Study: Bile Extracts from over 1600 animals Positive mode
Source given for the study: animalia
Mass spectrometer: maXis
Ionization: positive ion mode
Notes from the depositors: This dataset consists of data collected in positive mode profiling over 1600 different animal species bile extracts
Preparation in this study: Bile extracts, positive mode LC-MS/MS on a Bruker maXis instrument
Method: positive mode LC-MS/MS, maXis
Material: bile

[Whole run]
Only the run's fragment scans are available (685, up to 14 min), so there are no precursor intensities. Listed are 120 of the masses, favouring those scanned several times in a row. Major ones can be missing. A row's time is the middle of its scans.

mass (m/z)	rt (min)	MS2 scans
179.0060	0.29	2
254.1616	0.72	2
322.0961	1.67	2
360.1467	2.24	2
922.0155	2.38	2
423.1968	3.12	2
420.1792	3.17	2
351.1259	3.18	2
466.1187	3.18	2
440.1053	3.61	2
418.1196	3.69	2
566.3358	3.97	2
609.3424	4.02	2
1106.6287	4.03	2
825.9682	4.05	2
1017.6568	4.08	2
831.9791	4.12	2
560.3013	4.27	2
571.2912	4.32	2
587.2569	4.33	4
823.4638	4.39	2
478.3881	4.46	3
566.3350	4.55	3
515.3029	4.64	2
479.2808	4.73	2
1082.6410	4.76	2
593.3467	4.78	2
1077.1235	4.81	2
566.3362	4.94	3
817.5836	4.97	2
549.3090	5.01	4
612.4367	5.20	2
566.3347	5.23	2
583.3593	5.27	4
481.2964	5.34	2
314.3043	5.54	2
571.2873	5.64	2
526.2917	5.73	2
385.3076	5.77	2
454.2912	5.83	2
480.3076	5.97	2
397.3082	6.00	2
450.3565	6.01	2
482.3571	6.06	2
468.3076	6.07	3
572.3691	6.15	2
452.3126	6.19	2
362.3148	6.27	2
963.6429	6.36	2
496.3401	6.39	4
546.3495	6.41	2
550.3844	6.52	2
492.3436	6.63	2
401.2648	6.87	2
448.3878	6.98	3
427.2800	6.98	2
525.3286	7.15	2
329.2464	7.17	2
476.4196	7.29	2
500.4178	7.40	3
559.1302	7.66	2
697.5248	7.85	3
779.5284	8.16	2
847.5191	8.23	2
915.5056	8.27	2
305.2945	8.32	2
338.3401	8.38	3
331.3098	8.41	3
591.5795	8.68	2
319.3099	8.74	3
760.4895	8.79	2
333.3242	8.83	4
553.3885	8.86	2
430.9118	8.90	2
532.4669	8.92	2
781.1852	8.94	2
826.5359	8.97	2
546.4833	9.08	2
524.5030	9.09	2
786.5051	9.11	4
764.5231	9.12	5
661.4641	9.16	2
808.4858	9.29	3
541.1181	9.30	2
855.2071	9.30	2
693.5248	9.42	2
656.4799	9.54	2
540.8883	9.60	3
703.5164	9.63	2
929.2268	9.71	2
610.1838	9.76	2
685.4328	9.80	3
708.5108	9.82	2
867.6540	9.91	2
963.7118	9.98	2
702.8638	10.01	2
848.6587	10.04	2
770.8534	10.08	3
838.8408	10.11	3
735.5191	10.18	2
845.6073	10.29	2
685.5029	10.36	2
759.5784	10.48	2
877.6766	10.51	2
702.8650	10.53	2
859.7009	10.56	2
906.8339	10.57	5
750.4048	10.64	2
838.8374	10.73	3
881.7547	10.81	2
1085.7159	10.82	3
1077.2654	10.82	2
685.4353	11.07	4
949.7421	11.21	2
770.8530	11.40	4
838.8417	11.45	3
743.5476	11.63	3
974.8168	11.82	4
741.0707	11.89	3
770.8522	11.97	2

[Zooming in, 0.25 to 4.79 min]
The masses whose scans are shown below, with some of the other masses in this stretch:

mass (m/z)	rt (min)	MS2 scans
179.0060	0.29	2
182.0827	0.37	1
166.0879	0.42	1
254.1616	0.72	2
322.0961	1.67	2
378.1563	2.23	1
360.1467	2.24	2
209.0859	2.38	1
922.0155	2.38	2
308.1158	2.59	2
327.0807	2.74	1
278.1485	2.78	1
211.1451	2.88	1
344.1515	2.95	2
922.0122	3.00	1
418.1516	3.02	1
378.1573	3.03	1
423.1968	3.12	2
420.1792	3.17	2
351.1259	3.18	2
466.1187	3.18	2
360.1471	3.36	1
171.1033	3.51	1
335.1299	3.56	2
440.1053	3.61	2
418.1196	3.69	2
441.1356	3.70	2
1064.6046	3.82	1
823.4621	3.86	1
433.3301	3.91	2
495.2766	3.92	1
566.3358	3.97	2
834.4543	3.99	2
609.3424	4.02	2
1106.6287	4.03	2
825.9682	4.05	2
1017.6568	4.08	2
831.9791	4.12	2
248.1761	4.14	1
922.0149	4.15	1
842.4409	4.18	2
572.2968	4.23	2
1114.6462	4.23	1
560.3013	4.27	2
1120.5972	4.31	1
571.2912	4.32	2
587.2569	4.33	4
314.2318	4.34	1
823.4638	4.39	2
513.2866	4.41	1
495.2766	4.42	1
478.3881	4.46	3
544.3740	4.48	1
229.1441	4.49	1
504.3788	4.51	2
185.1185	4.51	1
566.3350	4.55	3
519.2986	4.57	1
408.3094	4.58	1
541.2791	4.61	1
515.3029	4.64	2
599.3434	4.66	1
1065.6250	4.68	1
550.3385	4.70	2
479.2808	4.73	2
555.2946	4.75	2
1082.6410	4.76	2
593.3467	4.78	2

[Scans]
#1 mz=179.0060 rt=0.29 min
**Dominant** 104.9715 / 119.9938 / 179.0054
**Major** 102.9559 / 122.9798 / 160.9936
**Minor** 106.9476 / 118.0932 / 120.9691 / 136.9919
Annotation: Reads as inorganic or metal-containing ion. Estimated probability 0.80.

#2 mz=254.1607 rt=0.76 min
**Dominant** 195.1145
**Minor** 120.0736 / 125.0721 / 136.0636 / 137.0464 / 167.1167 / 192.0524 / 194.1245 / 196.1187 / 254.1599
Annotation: Tentative composition C11H20N5O2+. A better scan would help confirm this.

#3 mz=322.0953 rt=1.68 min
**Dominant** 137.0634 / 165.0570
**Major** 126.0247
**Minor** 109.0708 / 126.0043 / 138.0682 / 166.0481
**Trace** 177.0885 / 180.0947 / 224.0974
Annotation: Not annotated.

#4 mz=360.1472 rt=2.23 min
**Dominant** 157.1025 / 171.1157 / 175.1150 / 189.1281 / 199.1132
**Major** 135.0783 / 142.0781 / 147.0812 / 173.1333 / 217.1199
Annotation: Tentative composition C16H26NO6S+. Estimated probability 0.52.
Annotated peaks:
142.0781: C11H10+•
147.0812: C10H11O+
171.1157: C13H15+
173.1333: C13H17+ (C3H9NO6S lost)
175.1150: C9H19OS+ (C7H7NO5 lost)
189.1281: C13H17O+ (C3H9NO5S lost)

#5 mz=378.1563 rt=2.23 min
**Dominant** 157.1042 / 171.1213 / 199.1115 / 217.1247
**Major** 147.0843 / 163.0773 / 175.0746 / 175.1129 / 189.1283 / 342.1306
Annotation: No confident match or formula.

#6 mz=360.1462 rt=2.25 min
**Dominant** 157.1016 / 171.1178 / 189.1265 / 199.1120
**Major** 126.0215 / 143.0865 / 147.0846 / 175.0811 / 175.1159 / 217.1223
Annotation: Ranked ion formulas (unconfirmed): C16H26NO6S+ 0.26. By mass alone: 171.1178 C13H15+, 157.1016 C12H13+, 143.0865 C11H11+.

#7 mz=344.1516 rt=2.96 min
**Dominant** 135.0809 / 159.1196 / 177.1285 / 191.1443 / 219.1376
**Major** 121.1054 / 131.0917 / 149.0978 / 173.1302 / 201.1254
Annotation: Tentative composition C16H26NO5S+.

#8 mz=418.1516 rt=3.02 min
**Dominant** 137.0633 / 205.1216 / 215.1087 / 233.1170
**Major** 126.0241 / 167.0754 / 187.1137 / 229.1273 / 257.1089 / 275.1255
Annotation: Unassigned.

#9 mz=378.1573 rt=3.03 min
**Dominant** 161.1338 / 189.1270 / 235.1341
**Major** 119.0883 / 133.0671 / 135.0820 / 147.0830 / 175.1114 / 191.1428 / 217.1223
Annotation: No annotation.

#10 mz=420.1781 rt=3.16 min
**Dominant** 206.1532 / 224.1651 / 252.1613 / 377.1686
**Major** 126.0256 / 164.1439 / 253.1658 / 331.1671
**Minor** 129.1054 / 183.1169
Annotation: By mass alone: 164.1439 C11H18N+.

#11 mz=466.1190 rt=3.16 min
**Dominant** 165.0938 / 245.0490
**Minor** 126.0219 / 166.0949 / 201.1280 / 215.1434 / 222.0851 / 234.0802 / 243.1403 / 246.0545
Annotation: C18H28NO9S2+; most likely C18H27NO9S2 as [M+H]+. No structure assigned. Estimated probability 0.92.
Annotated peaks:
126.0219: C2H8NO3S+
165.0938: C7H17O2S+
201.1280: C14H17O+
215.1434: C15H19O+
234.0802: C9H16NO4S+
243.1403: C13H23O2S+
Possible structures for C18H27NO9S2 [M+H]+ (probability):
Cc1c(C)c2c(c(C)c1OS(=O)(=O)O)CCC(C)(CCC(=O)NCCS(=O)(=O)O)O2 (in silico): 22%
other: 78%

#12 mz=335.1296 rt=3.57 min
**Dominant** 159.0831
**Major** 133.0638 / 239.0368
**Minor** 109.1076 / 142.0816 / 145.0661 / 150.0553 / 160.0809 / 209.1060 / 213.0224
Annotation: Ion formula C18H23O4S+; adduct and structure open. A better scan would help confirm this. Estimated probability 0.90.
Annotated peaks:
133.0638: C9H9O+
159.0831: C8H15OS+ (C10H8O3 lost)
213.0224: C9H9O4S+ (C9H14 lost)
239.0368: C11H11O4S+ (C7H12 lost)

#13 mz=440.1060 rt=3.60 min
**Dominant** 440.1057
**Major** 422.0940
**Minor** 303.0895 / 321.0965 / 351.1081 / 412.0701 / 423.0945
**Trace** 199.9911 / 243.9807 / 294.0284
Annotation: Ranked ion formulas (unconfirmed): C14H23N3O11P+ 0.28; C19H17F3N3O6+ 0.21. Neutral losses: H2O to 422.0940.

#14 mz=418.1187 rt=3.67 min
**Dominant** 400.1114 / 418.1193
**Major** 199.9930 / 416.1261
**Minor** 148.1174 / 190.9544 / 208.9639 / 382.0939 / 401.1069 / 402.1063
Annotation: No annotation.

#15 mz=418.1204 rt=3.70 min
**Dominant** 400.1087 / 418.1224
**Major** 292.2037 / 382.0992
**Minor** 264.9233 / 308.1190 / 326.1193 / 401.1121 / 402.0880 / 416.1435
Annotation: Neutral losses: H2O to 400.1087, 2 H2O to 382.0992.

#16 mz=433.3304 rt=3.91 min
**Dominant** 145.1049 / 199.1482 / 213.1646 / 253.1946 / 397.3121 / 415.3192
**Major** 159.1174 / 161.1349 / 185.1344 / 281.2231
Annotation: Ion formula C27H45O4+; adduct and structure open. A better scan would help confirm this. Some main peaks are unassigned, so the spectrum may be mixed.

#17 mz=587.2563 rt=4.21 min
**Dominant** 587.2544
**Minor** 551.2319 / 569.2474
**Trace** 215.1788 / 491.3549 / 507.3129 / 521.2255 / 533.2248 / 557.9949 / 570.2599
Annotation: Neutral losses: H2O to 569.2474, 3 H2O to 533.2248.

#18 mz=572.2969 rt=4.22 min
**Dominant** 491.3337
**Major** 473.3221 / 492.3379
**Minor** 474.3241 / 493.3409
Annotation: Tentative composition C27H48NaO9S+. The selected precursor is its M+1 isotope peak. Estimated probability 0.66.

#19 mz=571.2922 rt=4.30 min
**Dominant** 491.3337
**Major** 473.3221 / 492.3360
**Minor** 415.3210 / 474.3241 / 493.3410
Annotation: C27H48NaO9S+; most likely C27H48O9S as [M+Na]+. No structure assigned. Estimated probability 0.99. Class: Steroids and steroid derivatives.
Annotated peaks:
473.3221: C27H46NaO5+ (H2O4S lost)
491.3337: C27H48NaO6+ (SO3 lost)

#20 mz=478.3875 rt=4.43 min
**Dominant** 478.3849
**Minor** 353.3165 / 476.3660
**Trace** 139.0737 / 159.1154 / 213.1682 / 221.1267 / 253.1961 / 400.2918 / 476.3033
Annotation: Unassigned.

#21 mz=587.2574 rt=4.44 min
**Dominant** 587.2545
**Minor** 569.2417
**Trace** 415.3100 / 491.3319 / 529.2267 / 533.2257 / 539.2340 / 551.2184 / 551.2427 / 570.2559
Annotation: Neutral losses: 3 H2O to 533.2257.

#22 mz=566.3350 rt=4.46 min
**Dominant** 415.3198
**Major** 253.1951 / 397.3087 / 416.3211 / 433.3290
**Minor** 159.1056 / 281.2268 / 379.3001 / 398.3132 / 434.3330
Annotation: Ion formula C27H52NO9S+; adduct and structure open. Another ion of the same compound would help confirm this.

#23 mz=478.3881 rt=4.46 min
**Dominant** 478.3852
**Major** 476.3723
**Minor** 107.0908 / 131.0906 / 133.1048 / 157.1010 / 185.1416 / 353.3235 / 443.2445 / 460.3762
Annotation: Tentative composition C29H52NO4+.

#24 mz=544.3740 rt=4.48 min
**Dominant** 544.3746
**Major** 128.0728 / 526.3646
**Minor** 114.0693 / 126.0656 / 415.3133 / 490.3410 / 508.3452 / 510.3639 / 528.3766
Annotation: Ion formula C31H50N3O5+; adduct and structure open. A better scan would help confirm this.

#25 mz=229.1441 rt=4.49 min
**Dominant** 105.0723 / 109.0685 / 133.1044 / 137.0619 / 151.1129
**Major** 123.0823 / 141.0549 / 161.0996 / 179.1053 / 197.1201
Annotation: No annotation.

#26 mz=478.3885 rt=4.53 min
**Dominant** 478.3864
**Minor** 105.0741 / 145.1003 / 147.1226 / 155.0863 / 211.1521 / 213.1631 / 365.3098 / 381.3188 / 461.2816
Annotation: Tentative composition C29H52NO4+.

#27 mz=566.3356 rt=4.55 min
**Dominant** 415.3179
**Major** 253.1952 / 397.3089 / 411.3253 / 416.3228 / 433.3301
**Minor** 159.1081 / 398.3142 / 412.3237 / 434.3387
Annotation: Tentative composition C27H52NO9S+. Another ion of the same compound would help confirm this.

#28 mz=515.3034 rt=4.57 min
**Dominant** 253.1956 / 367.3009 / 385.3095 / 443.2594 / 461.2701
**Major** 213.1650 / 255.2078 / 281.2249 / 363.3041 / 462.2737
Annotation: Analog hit: 5beta-Bufol | CC(CCCC(C)(O)CO)C1CCC2C3C(O)CC4CC(O)CCC4(C)C3CC(O)C12C | [M+H-H2O]+ | delta +79.9568 | +O3S. Ion formula C27H47O7S+. Treat the relationship as a lead only.
Annotated peaks:
213.1650: C16H21+
253.1956: C19H25+
281.2249: C21H29+
443.2594: C27H39O3S+
461.2701: C27H41O4S+ (3 H2O lost)

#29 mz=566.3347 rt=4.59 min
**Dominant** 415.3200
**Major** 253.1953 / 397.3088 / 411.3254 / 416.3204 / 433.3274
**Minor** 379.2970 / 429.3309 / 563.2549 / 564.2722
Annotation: Tentative composition C27H52NO9S+. Another ion of the same compound would help confirm this.

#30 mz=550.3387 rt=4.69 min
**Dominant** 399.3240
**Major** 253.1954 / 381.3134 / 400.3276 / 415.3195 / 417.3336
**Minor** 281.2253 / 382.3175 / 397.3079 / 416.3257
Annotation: Ion formula C27H52NO8S+; adduct and structure open. A better scan would help confirm this.

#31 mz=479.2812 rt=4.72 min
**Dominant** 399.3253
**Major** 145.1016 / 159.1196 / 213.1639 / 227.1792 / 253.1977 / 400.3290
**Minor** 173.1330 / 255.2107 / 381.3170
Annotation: C27H43O5S+; most likely C27H46O7S as [M+H-2H2O]+. No structure assigned. Estimated probability 0.79. Class: Steroids and steroid derivatives.
Annotated peaks:
145.1016: C11H13+
159.1196: C9H19S+
173.1330: C13H17+
213.1639: C16H21+
227.1792: C17H23+
253.1977: C16H29S+
255.2107: C19H27+
381.3170: C27H41O+ (H2O4S lost)
399.3253: C27H43O2+ (SO3 lost)

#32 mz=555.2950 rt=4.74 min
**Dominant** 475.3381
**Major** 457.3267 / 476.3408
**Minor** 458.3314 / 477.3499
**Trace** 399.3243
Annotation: Ion formula C27H48NaO8S+; adduct and structure open. Estimated probability 1.00. Class: Steroids and steroid derivatives.
Annotated peaks:
399.3243: C25H44NaO2+ (C2H4O6S lost)
457.3267: C27H46NaO4+ (H2O4S lost)
475.3381: C27H48NaO5+ (SO3 lost)

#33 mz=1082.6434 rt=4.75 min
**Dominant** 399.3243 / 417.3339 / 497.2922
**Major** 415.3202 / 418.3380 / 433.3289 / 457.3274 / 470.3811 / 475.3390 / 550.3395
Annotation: Ion formula C54H100NO16S2+; adduct and structure open. Another ion of the same compound would help confirm this. Estimated probability 0.94.
Annotated peaks:
399.3243: C27H43O2+
415.3202: C27H43O3+
417.3339: C27H45O3+
433.3289: C27H45O4+
457.3274: C29H45O4+

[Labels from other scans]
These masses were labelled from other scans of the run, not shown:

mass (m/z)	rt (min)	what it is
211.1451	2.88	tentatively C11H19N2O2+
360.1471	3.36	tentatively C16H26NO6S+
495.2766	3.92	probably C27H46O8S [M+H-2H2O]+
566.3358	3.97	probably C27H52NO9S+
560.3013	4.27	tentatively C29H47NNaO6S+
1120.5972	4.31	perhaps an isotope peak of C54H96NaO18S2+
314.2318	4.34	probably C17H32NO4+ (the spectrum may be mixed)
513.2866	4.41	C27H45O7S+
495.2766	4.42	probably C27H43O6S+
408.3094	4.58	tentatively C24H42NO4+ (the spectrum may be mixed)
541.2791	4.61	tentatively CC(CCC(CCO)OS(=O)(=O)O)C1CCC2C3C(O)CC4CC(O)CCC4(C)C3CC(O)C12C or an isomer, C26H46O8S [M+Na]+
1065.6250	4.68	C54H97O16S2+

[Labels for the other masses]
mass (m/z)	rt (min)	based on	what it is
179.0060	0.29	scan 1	probably an inorganic or metal-containing ion
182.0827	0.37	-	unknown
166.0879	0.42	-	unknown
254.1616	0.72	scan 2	tentatively C11H20N5O2+
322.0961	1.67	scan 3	unknown
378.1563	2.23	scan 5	unknown
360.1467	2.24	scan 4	tentatively C16H26NO6S+
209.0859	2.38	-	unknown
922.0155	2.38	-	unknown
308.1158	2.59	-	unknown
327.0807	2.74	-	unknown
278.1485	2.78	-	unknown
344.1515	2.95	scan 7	tentatively C16H26NO5S+
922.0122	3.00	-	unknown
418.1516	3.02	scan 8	unknown
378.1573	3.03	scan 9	unknown
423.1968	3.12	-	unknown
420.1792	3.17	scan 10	unknown
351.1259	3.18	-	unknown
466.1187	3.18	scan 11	probably C18H27NO9S2 [M+H]+
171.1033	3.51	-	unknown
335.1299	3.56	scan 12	probably C18H23O4S+
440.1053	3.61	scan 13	unknown
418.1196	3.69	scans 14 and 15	unknown
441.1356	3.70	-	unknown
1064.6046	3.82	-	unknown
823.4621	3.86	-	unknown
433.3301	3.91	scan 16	probably C27H45O4+ (the spectrum may be mixed)
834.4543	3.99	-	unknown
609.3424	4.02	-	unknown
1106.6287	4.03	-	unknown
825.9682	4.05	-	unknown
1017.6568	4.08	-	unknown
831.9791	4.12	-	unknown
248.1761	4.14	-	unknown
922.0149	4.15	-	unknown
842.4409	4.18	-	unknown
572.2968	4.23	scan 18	perhaps an isotope peak of C27H48NaO9S+
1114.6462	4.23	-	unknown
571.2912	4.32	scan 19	probably C27H48O9S [M+Na]+
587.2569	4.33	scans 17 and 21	unknown
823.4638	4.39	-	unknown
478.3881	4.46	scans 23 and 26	tentatively C29H52NO4+
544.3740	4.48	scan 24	probably C31H50N3O5+
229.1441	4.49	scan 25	unknown
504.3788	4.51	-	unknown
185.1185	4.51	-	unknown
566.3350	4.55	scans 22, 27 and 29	probably C27H52NO9S+
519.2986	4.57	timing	probably [M+H]+ of the molecule that gives 541.2791 (C26H46O8S)
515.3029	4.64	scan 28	C27H47O7S+
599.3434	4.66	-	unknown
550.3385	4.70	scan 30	probably C27H52NO8S+
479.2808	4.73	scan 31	probably C27H46O7S [M+H-2H2O]+
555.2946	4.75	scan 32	C27H48NaO8S+
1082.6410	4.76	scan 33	probably C54H100NO16S2+
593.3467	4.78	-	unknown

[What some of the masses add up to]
- At 4.61 min, 2 masses probably come from one molecule, tentatively CC(CCC(CCO)OS(=O)(=O)O)C1CCC2C3C(O)CC4CC(O)CCC4(C)C3CC(O)C12C or an isomer (C26H46O8S): 541.2791 [M+Na]+ and 519.2986 [M+H]+.